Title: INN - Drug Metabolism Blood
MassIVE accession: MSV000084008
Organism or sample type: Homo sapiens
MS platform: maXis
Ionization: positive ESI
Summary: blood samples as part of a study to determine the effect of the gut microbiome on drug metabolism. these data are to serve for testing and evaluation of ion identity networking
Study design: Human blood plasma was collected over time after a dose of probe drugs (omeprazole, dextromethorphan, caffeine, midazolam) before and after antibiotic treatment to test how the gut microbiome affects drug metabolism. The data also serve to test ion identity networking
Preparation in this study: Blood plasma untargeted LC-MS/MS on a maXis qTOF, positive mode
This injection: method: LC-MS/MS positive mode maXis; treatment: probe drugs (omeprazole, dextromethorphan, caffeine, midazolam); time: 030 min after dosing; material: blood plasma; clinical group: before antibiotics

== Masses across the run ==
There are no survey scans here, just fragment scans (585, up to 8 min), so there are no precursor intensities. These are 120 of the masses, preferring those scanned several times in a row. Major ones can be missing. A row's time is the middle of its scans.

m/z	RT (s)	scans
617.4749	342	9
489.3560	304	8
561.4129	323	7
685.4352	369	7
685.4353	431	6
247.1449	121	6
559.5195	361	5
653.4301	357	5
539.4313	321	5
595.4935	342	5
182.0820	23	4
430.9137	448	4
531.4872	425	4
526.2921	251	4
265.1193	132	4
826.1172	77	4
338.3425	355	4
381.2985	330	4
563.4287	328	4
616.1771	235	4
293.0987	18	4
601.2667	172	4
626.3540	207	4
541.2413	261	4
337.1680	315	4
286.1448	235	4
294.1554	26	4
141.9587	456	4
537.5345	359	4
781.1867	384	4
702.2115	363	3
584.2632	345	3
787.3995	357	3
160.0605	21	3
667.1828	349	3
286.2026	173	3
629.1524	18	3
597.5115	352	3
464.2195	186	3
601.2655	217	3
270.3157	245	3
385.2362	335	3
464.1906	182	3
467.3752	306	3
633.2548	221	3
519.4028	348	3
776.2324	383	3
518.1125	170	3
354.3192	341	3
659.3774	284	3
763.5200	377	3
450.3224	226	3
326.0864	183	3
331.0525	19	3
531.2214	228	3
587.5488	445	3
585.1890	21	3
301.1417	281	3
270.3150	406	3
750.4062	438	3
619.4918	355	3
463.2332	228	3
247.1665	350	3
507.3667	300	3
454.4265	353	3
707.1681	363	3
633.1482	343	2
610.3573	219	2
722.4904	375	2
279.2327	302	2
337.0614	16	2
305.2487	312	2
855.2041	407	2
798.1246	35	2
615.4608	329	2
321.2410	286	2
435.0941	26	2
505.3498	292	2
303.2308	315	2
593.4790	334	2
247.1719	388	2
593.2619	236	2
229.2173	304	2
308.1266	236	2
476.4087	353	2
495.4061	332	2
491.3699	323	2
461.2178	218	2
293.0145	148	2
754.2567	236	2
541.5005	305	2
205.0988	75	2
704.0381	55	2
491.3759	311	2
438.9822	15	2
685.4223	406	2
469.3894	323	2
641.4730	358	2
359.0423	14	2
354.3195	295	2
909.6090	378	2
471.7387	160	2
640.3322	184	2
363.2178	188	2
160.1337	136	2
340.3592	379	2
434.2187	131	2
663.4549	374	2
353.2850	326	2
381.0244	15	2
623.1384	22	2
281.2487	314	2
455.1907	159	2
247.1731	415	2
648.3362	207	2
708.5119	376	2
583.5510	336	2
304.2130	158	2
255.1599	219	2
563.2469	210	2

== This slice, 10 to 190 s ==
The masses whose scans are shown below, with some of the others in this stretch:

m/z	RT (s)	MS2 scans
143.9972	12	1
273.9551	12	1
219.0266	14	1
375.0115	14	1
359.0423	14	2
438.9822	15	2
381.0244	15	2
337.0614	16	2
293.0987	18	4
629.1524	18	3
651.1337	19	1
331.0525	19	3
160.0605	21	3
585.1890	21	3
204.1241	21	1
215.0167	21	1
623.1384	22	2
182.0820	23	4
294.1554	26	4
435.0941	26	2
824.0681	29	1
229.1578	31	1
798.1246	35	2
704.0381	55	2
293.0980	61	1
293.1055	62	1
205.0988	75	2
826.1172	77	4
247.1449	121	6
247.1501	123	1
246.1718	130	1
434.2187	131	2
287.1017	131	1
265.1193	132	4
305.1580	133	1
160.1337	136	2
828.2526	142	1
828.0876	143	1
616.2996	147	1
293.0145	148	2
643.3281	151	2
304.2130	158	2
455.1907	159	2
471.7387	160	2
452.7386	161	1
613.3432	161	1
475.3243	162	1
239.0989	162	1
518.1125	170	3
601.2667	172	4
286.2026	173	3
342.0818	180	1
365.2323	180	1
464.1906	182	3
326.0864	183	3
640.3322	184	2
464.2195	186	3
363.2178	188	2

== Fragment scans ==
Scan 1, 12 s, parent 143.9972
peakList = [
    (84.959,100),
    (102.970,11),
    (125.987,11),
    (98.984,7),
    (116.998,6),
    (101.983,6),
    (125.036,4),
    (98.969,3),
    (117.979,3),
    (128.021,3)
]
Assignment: Likely inorganic or metal-containing ion.

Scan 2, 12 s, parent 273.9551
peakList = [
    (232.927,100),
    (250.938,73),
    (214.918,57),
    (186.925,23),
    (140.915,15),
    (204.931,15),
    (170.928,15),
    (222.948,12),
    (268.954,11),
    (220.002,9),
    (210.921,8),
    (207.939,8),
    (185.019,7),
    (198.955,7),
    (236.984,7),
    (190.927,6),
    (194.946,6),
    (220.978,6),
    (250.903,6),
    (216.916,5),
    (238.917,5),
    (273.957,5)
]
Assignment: Likely inorganic or metal-containing ion.

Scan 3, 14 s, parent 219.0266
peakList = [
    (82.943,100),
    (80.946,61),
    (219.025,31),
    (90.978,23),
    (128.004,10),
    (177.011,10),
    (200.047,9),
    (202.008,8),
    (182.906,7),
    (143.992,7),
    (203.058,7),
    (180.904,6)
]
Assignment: Likely inorganic or metal-containing ion. A better scan would help confirm this.

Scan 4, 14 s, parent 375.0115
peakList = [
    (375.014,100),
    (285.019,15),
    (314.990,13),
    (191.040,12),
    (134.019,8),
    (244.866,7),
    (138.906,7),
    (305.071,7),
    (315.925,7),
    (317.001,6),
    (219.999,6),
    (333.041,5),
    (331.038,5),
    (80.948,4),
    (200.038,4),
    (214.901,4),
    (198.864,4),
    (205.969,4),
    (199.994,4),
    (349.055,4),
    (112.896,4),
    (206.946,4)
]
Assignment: Mass differences fit C2H4O2 to 314.990.

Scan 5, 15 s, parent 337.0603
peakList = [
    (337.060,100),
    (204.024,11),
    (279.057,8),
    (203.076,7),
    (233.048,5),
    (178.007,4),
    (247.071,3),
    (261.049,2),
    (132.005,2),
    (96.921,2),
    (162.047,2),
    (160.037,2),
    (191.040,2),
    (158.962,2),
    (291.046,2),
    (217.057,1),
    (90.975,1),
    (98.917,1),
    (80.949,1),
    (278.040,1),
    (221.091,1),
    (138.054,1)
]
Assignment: Ranked ion formulas (unconfirmed): C13H13N4O5S+ 0.13.

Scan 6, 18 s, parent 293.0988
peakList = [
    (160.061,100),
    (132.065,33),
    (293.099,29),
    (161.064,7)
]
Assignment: EDTA, C10H16N2O8, [M+H]+, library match (level 2). SMILES O=C(O)CN(CCN(CC(=O)O)CC(=O)O)CC(=O)O. Belongs to Carboxylic acids and derivatives.
Annotated peaks: 293.099 precursor; 160.061 C6H10NO4+; 132.065 C5H10NO3+

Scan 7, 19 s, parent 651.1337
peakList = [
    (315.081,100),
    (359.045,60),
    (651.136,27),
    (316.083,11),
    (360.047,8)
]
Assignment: Ranked ion formulas (unconfirmed): C30H28NaO15+ 0.25.

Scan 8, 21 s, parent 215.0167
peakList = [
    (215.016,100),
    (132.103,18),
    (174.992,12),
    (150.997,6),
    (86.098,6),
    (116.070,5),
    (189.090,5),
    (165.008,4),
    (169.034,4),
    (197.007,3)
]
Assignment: Mass differences fit H2O to 197.007.

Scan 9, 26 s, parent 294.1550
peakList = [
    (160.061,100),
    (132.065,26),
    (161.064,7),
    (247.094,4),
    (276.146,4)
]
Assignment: C12H24NO7+; most likely C12H23NO7 as [M+H]+. No structure assigned. Likely class: Carboxylic acids and derivatives.
Annotated peaks: 160.061 C6H10NO4+; 132.065 C5H10NO3+

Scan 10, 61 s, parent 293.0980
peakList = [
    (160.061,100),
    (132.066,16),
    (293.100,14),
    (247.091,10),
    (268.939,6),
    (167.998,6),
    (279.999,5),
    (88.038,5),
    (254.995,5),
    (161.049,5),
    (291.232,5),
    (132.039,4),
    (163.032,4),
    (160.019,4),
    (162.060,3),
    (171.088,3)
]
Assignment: Tentatively EDTA, O=C(O)CN(CCN(CC(=O)O)CC(=O)O)CC(=O)O (C10H16N2O8, [M+H]+). Likely class: Carboxylic acids and derivatives. A better scan would help confirm this.
Candidates for C10H16N2O8 [M+H]+, with the chance of each: EDTA, O=C(O)CN(CCN(CC(=O)O)CC(=O)O)CC(=O)O: 61%; O=COCN(CCN(CC(=O)O)CC(=O)O)COC=O: 7%; EDDS, O=C(O)CC(NCCNC(CC(=O)O)C(=O)O)C(=O)O: 3%; other: 29%
Annotated peaks: 293.100 precursor; 247.091 C9H15N2O6+; 160.061 C6H10NO4+; 132.066 C5H10NO3+; 88.038 C3H6NO2+

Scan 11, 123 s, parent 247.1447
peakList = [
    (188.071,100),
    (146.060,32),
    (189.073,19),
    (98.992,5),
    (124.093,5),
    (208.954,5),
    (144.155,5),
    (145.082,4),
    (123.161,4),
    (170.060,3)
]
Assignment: The ion is C14H19N2O2+. A better scan would help confirm this.
Annotated peaks: 188.071 C11H10NO2+; 146.060 C9H8NO+

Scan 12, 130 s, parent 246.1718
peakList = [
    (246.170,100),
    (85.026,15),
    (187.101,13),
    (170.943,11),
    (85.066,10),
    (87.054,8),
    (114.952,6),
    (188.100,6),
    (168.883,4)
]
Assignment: Ion formula probably C12H24NO4+.

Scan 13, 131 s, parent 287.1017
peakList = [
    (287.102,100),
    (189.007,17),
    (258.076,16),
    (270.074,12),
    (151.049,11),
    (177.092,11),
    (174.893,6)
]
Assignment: Likely Phenylacetylglutamine, NC(=O)CCC(NC(=O)Cc1ccccc1)C(=O)O (C13H16N2O4, [M+Na]+). Likely class: Carboxylic acids and derivatives. A better scan would help confirm this.
Candidates for C13H16N2O4 [M+Na]+, with the chance of each: Phenylacetylglutamine, NC(=O)CCC(NC(=O)Cc1ccccc1)C(=O)O: 83%; other: 17%
Annotated peaks: 287.102 precursor; 270.074 C13H13NNaO4+; 258.076 C12H13NNaO4+; 177.092 C11H13O2+

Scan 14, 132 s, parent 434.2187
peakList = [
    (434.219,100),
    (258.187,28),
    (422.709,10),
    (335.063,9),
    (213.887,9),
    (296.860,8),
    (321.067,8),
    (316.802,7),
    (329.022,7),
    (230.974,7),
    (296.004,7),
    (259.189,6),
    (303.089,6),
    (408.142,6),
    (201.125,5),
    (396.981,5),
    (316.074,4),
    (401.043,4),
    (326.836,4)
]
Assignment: Ion formula probably C23H32NO7+. A better scan would help confirm this.

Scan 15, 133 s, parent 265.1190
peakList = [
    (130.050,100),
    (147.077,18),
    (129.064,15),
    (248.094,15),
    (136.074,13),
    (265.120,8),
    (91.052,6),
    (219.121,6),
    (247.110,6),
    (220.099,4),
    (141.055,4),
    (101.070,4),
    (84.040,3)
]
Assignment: Elutes with scan 13, and the two masses fit one molecule, C13H16N2O4, as [M+Na]+ there and [M+H]+ here. C13H16N2O4, seen as [M+H]+. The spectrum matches Phenylacetylglutamine, NC(=O)CCC(NC(=O)Cc1ccccc1)C(=O)O (MSI level 2). Stereochemistry is not determined. (Organic acids and derivatives > Carboxylic acids and derivatives).
Annotated peaks: 265.120 precursor; 248.094 C13H14NO4+; 247.110 C13H15N2O3+; 147.077 C5H11N2O3+; 136.074 C8H10NO+; 130.050 C5H8NO3+; 101.070 C4H9N2O+

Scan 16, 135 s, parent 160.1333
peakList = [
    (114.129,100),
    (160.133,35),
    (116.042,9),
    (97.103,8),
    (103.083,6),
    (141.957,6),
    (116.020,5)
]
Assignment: The ion is C8H18NO2+. Likely class: Carboxylic acids and derivatives. A better scan would help confirm this.
Annotated peaks: 160.133 precursor; 114.129 C7H16N+

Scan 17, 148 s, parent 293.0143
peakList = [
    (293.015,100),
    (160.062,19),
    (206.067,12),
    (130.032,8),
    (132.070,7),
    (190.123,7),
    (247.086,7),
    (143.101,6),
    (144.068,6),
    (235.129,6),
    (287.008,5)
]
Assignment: The ion is C9H10N4NaO2S2+. Another ion of the same compound would help confirm this.

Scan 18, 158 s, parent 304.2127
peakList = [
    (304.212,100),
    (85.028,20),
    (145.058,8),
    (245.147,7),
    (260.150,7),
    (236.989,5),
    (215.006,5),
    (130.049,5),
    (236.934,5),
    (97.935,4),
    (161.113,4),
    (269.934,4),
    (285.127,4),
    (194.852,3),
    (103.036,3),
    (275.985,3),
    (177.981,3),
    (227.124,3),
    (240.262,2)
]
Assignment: The ion is C15H30NO5+. A better scan would help confirm this.

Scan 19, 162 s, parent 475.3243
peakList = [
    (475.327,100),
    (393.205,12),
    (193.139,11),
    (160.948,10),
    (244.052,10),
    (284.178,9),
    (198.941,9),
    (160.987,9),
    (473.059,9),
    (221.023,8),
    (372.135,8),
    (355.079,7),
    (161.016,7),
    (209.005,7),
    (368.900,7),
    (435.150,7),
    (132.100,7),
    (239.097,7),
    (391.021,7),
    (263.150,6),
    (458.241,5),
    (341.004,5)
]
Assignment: The ion is C24H44N4NaO4+. Another ion of the same compound would help confirm this.

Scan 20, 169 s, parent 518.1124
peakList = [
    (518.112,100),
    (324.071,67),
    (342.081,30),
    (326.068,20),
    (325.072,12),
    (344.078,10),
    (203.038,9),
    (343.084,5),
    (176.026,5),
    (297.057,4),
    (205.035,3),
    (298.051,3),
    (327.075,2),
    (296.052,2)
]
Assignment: [M+H]+ of C24H21ClFN3O7; a weak lead is 1-hydroxymidazolam beta-glucuronide, O=C(O)C1OC(OCc2ncc3n2-c2ccc(Cl)cc2C(c2ccccc2F)=NC3)C(O)C(O)C1O or something close to it. Likely class: Benzodiazepines.
Annotated peaks: 518.112 precursor; 342.081 C18H14ClFN3O+

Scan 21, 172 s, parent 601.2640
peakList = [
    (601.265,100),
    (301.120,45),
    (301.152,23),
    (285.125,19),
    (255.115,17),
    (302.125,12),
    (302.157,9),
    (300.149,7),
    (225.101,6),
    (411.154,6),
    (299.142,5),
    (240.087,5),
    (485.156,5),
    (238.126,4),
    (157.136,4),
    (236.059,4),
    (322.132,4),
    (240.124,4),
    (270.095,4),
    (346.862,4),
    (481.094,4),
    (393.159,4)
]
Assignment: C33H37N4O7+; most likely C33H36N4O7 as [M+H]+. No structure assigned. Likely class: Tetrapyrroles and derivatives. A better scan would help confirm this.
Annotated peaks: 601.265 precursor; 300.149 C20H18N3+; 270.095 C12H16NO6+; 240.124 C12H18NO4+; 240.087 C11H14NO5+; 238.126 C9H20NO6+; 225.101 C14H13N2O+

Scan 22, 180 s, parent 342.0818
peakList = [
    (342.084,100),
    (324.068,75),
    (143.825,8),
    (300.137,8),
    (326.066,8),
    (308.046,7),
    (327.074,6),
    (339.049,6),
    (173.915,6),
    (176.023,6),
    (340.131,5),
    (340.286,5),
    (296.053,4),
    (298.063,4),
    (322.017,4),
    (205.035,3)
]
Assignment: Likely alpha-Hydroxymidazolam, OCc1ncc2n1-c1ccc(Cl)cc1C(c1ccccc1F)=NC2 (C18H13ClFN3O, [M+H]+). Likely class: Benzodiazepines.
Candidates for C18H13ClFN3O [M+H]+, with the chance of each: alpha-Hydroxymidazolam, OCc1ncc2n1-c1ccc(Cl)cc1C(c1ccccc1F)=NC2: 71%; 4-hydroxymidazolam, Cc1ncc2n1-c1ccc(Cl)cc1C(c1ccccc1F)=NC2O: 6%; other: 23%
Annotated peaks: 342.084 precursor; 324.068 C18H12ClFN3+

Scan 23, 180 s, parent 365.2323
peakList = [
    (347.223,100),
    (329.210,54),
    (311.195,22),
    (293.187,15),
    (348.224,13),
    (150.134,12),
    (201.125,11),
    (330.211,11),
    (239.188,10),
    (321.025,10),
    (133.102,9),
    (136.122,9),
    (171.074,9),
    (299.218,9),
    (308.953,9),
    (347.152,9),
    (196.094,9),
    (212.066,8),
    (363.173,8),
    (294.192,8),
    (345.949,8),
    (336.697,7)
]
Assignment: Tentatively Tetrahydrocortisone, CC12CCC(O)CC1CCC1C2C(=O)CC2(C)C1CCC2(O)C(=O)CO (C21H32O5, [M+H]+).
Candidates for C21H32O5 [M+H]+, with the chance of each: Tetrahydrocortisone, CC12CCC(O)CC1CCC1C2C(=O)CC2(C)C1CCC2(O)C(=O)CO: 56%; 18-Hydroxy-11-dehydrotetrahydrocorticosterone, CC12CCC(O)CC1CCC1C2C(=O)CC2(CO)C(C(=O)CO)CCC12: 6%; Tetrahydroaldosterone, CC12CCC(O)CC1CCC1C2C2CC3(C(O)O2)C(C(=O)CO)CCC13: 5%; other: 33%
Annotated peaks: 347.223 C21H31O4+; 329.210 C21H29O3+; 299.218 C17H31O4+; 293.187 C21H25O+; 133.102 C10H13+

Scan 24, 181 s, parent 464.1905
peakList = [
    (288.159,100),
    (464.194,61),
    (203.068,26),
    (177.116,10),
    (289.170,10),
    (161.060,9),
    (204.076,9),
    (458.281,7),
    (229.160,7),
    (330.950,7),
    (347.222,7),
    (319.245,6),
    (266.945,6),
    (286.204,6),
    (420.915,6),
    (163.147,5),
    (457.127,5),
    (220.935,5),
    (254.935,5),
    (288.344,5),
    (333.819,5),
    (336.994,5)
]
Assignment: C23H30NO9+; most likely C23H29NO9 as [M+H]+. No structure assigned. Likely class: Organooxygen compounds. A better scan would help confirm this.
Candidates for C23H29NO9 [M+H]+, with the chance of each: COc1cc(C=CC=CC(=O)N2CCCCC2)ccc1OC1OC(C(=O)O)C(O)C(O)C1O (in silico): 18%; other: 82%
Annotated peaks: 464.194 precursor; 288.159 C17H22NO3+; 229.160 C16H21O+; 163.147 C12H19+; 161.060 C10H9O2+

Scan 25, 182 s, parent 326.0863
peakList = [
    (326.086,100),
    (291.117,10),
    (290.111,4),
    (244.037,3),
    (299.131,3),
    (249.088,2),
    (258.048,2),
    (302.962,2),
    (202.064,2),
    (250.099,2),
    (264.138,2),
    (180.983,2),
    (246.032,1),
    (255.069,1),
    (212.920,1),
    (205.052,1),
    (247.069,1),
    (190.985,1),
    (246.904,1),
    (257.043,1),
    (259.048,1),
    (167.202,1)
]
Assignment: Tentatively Midazolam, Cc1ncc2n1-c1ccc(Cl)cc1C(c1ccccc1F)=NC2 (C18H13ClFN3, [M+H]+).

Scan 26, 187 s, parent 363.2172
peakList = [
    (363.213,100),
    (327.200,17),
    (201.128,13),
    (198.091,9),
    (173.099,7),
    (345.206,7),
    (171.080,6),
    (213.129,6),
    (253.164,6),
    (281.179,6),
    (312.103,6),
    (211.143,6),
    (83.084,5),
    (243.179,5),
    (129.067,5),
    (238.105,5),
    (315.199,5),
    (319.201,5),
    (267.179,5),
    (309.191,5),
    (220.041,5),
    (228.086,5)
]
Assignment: The ion is C21H31O5+. A better scan would help confirm this.

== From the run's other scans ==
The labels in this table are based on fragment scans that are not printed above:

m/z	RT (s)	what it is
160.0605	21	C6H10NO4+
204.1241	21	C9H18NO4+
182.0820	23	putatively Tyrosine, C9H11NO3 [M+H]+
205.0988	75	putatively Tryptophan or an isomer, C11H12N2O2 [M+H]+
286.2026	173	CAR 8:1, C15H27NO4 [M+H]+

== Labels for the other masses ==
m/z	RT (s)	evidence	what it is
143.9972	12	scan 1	probably an inorganic or metal-containing ion
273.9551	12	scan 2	probably an inorganic or metal-containing ion
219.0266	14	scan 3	probably an inorganic or metal-containing ion
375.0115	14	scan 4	unassigned
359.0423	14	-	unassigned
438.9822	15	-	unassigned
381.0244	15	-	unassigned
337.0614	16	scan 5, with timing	probably [M+2Na-H]+ of the molecule that gives 293.0987 (putatively EDTA), usually a lab contaminant
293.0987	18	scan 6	putatively EDTA, C10H16N2O8 [M+H]+, usually a lab contaminant
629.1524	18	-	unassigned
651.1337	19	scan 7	unassigned
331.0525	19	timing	probably [M+K]+ of the molecule that gives 293.0987 (putatively EDTA), usually a lab contaminant
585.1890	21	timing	probably [2M+H]+ of the molecule that gives 293.0987 (putatively EDTA), usually a lab contaminant
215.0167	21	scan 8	unassigned
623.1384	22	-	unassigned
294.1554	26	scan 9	probably C12H23NO7 [M+H]+
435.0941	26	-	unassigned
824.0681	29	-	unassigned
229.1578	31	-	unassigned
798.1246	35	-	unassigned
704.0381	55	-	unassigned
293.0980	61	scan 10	tentatively EDTA, C10H16N2O8 [M+H]+, usually a lab contaminant
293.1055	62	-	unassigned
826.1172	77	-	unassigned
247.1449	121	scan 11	probably C14H19N2O2+
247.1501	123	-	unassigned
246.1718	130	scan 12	tentatively C12H24NO4+
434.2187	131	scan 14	tentatively C23H32NO7+
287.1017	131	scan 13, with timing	probably [M+Na]+ of the molecule that gives 265.1193 (putatively Phenylacetylglutamine)
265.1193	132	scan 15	putatively Phenylacetylglutamine, C13H16N2O4 [M+H]+
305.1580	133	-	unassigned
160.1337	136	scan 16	probably C8H18NO2+
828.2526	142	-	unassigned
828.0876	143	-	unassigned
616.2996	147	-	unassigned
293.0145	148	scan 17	probably C9H10N4NaO2S2+
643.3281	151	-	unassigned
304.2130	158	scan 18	probably C15H30NO5+
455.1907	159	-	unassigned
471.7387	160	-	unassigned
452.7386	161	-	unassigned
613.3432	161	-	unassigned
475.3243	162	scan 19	probably C24H44N4NaO4+
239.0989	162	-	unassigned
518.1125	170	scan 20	tentatively 1-hydroxymidazolam beta-glucuronide or an isomer, C24H21ClFN3O7 [M+H]+
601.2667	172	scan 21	probably C33H36N4O7 [M+H]+
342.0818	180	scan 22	likely alpha-Hydroxymidazolam, C18H13ClFN3O [M+H]+
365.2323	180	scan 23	tentatively Tetrahydrocortisone, C21H32O5 [M+H]+
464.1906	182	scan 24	probably C23H29NO9 [M+H]+
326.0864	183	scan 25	tentatively Midazolam, C18H13ClFN3 [M+H]+
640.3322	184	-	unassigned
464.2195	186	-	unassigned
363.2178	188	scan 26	probably C21H31O5+

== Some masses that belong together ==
- At 18 s, 4 masses probably come from one molecule, putatively EDTA (C10H16N2O8), usually a lab contaminant: 293.0987 [M+H]+, 331.0525 [M+K]+, 337.0614 [M+2Na-H]+ and 585.1890 [2M+H]+.
- At 132 s, 2 masses probably come from one molecule, putatively Phenylacetylglutamine (C13H16N2O4): 265.1193 [M+H]+ and 287.1017 [M+Na]+.